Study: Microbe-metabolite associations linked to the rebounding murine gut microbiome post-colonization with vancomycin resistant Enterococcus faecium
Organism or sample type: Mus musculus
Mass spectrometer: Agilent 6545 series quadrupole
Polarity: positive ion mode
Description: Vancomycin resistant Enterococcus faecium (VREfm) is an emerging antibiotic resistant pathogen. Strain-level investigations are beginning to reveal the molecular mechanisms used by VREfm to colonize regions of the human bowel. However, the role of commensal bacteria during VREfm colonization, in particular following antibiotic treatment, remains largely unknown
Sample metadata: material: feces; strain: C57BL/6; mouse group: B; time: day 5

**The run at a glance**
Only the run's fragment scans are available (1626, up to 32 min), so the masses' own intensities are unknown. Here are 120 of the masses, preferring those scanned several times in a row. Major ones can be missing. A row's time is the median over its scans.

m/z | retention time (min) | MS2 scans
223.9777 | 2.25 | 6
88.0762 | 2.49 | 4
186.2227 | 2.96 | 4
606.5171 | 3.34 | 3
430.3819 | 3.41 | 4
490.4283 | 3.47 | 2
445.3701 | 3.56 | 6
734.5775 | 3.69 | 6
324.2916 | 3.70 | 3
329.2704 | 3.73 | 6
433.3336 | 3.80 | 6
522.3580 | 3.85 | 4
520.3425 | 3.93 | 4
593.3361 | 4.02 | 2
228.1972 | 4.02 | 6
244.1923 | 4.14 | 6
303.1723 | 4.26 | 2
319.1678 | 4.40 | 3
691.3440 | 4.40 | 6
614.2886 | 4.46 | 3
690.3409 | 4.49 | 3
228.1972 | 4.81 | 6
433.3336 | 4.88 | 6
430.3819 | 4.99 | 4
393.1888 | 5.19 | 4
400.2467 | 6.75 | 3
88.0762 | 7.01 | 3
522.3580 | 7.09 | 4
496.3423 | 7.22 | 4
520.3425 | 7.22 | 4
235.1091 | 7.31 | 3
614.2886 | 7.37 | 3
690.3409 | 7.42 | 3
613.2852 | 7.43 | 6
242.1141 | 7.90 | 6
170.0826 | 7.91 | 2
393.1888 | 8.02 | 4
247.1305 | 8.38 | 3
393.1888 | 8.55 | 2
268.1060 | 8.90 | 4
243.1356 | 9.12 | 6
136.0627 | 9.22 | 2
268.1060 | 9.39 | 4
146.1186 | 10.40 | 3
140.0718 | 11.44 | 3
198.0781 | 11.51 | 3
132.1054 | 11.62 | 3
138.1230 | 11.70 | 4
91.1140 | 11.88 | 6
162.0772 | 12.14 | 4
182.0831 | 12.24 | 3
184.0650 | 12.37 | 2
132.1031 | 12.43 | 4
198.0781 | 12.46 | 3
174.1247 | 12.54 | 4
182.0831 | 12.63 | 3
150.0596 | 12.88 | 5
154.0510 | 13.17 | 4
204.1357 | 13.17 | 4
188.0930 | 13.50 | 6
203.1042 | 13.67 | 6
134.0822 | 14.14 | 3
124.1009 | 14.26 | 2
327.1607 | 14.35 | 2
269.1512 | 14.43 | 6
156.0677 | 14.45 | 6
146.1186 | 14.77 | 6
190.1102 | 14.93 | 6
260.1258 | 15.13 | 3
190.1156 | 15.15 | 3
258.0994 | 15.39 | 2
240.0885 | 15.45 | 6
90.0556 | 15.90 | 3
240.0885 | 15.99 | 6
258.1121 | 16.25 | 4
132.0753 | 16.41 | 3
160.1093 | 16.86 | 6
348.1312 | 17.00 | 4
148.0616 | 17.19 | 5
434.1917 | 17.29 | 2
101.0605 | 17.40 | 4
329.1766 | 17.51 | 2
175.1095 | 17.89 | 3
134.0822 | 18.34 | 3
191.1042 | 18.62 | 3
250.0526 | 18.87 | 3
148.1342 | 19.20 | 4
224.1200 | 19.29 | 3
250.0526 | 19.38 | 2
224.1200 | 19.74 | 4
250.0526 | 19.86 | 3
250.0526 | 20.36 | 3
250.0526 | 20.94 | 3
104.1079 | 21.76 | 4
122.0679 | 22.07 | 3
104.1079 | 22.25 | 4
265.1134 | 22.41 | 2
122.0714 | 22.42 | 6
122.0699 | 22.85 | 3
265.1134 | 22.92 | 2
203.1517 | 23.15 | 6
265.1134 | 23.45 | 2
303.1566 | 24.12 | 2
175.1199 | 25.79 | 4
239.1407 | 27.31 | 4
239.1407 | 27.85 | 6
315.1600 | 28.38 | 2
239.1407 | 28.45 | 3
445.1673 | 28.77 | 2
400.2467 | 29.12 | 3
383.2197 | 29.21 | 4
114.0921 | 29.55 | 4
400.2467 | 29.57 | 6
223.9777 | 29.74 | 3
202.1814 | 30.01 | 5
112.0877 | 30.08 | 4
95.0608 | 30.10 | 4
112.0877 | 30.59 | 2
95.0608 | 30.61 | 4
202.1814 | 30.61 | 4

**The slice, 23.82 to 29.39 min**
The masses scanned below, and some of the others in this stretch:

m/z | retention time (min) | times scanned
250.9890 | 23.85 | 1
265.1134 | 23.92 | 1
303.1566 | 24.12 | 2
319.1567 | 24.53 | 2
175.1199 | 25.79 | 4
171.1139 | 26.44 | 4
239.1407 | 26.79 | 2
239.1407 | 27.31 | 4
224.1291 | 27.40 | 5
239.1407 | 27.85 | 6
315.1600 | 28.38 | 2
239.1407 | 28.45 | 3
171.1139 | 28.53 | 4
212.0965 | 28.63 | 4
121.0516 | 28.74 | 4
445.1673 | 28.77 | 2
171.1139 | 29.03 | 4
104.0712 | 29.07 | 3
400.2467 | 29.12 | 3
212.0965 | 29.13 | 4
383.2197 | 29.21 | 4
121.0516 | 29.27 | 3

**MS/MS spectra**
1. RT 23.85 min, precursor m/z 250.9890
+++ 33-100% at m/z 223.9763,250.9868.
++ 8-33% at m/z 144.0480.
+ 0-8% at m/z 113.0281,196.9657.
Likely inorganic or metal-containing ion. Estimated probability 0.80.

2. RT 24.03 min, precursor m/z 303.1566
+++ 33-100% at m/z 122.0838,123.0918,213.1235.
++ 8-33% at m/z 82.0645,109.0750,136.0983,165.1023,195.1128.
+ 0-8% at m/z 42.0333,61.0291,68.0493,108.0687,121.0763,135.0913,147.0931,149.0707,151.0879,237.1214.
Mass differences fit C6H12O6 to 123.0918. Assigned ions: 213.1235 C10H17N2O3+, 195.1128 C10H15N2O2+, 165.1023 C9H13N2O+, 123.0918 C7H11N2+, 109.0750 C6H9N2+, 82.0645 C5H8N+. Tentative composition C13H23N2O6+. Estimated probability 0.59.
Possible structures for C13H22N2O6 [M+H]+ (probability):
  0.21 CC(c1cnc(CC(O)C(O)CO)cn1)C(O)C(O)CO
  0.07 CC(C(O)CO)C(O)c1cnc(CC(O)C(O)CO)cn1
  0.06 CC(Cc1cnc(C(O)C(O)C(O)CO)cn1)C(O)CO
  0.66 none of these

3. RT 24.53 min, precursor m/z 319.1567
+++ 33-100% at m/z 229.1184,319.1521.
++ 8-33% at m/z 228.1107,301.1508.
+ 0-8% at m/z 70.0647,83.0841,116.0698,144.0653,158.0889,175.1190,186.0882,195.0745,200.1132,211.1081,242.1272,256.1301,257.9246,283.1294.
Low-mass fragments fit 70.0647 C4H8N+. No formula scored well. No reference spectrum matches.

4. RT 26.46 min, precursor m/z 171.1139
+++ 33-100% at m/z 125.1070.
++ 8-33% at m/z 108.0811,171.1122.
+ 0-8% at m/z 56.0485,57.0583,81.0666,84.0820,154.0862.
Mass differences fit CH2O2 to 125.1070. Likely formula C8H14N2O2 ([M+H]+, ion C8H15N2O2+). Estimated probability 0.90. Class: Carboxylic acids and derivatives.

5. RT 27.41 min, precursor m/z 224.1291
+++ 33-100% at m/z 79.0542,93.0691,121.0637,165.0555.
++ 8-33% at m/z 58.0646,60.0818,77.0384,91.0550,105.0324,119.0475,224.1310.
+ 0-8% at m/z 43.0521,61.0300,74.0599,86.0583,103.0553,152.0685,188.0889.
Ion formula C12H18NO3+; adduct and structure open. A better scan would help confirm this. Estimated probability 0.97.

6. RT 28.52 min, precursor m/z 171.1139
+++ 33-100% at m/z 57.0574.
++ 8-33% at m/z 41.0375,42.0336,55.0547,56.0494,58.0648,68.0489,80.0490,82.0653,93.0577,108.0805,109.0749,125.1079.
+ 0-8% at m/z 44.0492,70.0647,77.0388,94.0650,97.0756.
Fragment formulas: 108.0805 C7H10N+, 68.0489 C4H6N+. Ion formula C8H15N2O2+; adduct and structure open. Estimated probability 0.99.

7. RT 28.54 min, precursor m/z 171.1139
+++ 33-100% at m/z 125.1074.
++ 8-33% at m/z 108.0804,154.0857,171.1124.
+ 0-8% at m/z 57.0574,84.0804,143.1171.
Likely formula C8H14N2O2 ([M+H]+, ion C8H15N2O2+). Estimated probability 0.90. Class: Carboxylic acids and derivatives.

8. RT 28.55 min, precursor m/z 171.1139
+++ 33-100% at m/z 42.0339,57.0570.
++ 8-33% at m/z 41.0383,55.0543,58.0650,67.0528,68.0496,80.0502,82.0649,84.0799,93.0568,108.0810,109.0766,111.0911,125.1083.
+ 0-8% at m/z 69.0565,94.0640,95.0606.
Fragments: 108.0810 C7H10N+, 80.0502 C5H6N+, 68.0496 C4H6N+, 58.0650 C3H8N+, 42.0339 C2H4N+, 41.0383 C3H5+. Likely formula C8H14N2O2 ([M+H]+, ion C8H15N2O2+). Estimated probability 0.96.

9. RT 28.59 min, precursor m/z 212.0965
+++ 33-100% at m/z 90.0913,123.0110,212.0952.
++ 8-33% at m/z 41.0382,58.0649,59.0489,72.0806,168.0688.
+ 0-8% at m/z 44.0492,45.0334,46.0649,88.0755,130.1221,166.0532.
Peaks explained: 168.0688 C5H14NO3S+, 123.0110 C3H7O3S+, 90.0913 C4H12NO+, 72.0806 C4H10N+, 58.0649 C3H8N+, 41.0382 C3H5+. Ion formula C7H18NO4S+; adduct and structure open. Estimated probability 1.00. Class: Organic sulfonic acids and derivatives.

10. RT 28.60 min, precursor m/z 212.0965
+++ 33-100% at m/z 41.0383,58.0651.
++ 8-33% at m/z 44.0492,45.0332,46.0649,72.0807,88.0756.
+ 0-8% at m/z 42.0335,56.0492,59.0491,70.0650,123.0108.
Ion formula C7H18NO4S+; adduct and structure open. Estimated probability 0.98. Class: Organic sulfonic acids and derivatives.

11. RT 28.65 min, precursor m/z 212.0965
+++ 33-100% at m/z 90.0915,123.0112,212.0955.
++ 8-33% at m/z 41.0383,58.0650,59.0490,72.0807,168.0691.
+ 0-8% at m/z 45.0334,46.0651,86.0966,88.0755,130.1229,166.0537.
Ion formula C7H18NO4S+; adduct and structure open. Estimated probability 1.00. Class: Organic sulfonic acids and derivatives.

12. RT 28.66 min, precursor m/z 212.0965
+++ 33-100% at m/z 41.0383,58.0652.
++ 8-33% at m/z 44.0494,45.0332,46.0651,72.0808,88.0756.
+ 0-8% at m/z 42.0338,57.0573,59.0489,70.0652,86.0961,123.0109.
Ion formula C7H18NO4S+; adduct and structure open. Estimated probability 0.98. Class: Organic sulfonic acids and derivatives.

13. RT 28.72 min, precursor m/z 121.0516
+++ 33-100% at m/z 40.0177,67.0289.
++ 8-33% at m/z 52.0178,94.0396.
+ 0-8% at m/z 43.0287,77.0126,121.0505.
Fragments: 94.0396 C4H4N3+, 67.0289 C3H3N2+, 52.0178 C3H2N+, 40.0177 C2H2N+. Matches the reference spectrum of Purine. Formula C5H4N4, ion [M+H]+, structure c1ncc2nc[nH]c2n1. Class: Organoheterocyclic compounds > Imidazopyrimidines.

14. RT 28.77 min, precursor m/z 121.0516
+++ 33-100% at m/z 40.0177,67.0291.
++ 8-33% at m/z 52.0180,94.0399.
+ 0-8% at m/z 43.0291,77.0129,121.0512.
[M+H]+ of Purine (C5H4N4); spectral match. c1ncc2nc[nH]c2n1. Class: Organoheterocyclic compounds / Imidazopyrimidines.

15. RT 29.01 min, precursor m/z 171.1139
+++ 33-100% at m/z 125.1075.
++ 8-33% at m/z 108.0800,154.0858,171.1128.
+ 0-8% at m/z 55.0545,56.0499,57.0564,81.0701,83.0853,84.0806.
Likely formula C8H14N2O2 ([M+H]+, ion C8H15N2O2+). Estimated probability 0.90. Class: Carboxylic acids and derivatives.

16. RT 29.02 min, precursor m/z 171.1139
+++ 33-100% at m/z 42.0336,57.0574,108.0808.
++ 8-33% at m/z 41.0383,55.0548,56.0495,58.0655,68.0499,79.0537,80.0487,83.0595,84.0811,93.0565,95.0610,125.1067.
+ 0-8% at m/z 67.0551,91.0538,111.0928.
Likely formula C8H14N2O2 ([M+H]+, ion C8H15N2O2+). Estimated probability 0.95.

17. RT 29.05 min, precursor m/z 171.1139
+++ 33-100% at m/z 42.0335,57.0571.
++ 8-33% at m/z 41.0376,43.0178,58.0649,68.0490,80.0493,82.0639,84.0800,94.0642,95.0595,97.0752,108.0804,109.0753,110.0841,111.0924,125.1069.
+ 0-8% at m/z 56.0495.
Likely formula C8H14N2O2 ([M+H]+, ion C8H15N2O2+). Estimated probability 0.95.

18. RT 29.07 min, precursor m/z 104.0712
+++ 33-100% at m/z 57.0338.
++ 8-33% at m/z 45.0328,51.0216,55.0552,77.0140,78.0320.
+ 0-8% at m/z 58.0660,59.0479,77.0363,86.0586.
Peaks explained: 57.0338 C3H5O+, 45.0328 C2H5O+. Ion formula C4H10NO2+; adduct and structure open. Estimated probability 1.00. Class: Carboxylic acids and derivatives.

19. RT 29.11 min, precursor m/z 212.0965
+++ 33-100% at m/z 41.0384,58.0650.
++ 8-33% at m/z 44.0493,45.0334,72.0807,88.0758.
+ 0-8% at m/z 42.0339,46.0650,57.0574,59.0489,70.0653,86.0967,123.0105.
Peaks explained: 58.0650 C3H8N+, 41.0384 C3H5+. Ion formula C7H18NO4S+; adduct and structure open. Estimated probability 0.98. Class: Organic sulfonic acids and derivatives.

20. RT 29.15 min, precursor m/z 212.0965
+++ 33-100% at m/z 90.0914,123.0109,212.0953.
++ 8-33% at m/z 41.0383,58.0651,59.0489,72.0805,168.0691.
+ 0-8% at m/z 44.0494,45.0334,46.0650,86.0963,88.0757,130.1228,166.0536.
Ion formula C7H18NO4S+; adduct and structure open. Estimated probability 1.00. Class: Organic sulfonic acids and derivatives.

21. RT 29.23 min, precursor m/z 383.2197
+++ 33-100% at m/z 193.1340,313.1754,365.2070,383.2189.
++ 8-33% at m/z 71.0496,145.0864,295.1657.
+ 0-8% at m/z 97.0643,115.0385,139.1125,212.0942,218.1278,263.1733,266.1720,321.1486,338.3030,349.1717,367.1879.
Mass differences fit H2O to 365.2070. Likely formula C19H30N2O6 ([M+H]+, ion C19H31N2O6+). Estimated probability 0.88. Class: Carboxylic acids and derivatives.

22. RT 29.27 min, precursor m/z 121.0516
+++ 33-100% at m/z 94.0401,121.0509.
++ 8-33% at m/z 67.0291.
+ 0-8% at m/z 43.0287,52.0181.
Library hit: Purine; C5H4N4; [M+H]+; c1ncc2nc[nH]c2n1. Class: Imidazopyrimidines.

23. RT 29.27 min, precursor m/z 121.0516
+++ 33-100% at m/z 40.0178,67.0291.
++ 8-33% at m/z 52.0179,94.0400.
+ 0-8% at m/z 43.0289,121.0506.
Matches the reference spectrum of Purine. Formula C5H4N4, ion [M+H]+, structure c1ncc2nc[nH]c2n1. (Organoheterocyclic compounds > Imidazopyrimidines)

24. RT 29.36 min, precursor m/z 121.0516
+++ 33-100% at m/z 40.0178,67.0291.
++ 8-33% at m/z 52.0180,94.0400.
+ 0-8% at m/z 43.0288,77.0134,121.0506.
[M+H]+, C5H4N4, c1ncc2nc[nH]c2n1, Purine [level 2]. Belongs to Organoheterocyclic compounds > Imidazopyrimidines.

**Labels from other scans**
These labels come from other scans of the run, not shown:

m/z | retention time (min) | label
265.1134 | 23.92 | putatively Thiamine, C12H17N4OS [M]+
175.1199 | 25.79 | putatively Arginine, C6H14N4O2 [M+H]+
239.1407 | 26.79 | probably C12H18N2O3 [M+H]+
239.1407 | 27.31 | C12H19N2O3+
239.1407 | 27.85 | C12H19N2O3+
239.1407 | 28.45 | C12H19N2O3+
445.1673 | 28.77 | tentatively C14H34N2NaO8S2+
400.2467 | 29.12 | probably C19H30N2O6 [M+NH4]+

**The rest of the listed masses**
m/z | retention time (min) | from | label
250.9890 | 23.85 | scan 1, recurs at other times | probably an inorganic or metal-containing ion (perhaps background, or a peak's tail)
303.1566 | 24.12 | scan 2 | tentatively C13H23N2O6+
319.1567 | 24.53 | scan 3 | unknown
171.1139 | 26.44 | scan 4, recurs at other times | probably C8H14N2O2 [M+H]+ (perhaps background, or a peak's tail)
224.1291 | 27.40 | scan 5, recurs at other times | probably C12H18NO3+ (perhaps background, or a peak's tail)
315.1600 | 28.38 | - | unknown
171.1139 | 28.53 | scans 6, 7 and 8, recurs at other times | probably C8H14N2O2 [M+H]+ (perhaps background, or a peak's tail)
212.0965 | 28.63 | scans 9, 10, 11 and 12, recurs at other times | C7H18NO4S+ (perhaps background, or a peak's tail)
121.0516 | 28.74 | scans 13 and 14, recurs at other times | putatively Purine, C5H4N4 [M+H]+ (perhaps background, or a peak's tail)
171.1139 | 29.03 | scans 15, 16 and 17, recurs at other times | probably C8H14N2O2 [M+H]+ (perhaps background, or a peak's tail)
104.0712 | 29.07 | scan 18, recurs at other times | C4H10NO2+ (perhaps background, or a peak's tail)
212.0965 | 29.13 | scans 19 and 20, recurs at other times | C7H18NO4S+ (perhaps background, or a peak's tail)
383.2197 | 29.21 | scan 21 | probably C19H30N2O6 [M+H]+
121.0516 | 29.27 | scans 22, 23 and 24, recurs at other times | putatively Purine, C5H4N4 [M+H]+ (perhaps background, or a peak's tail)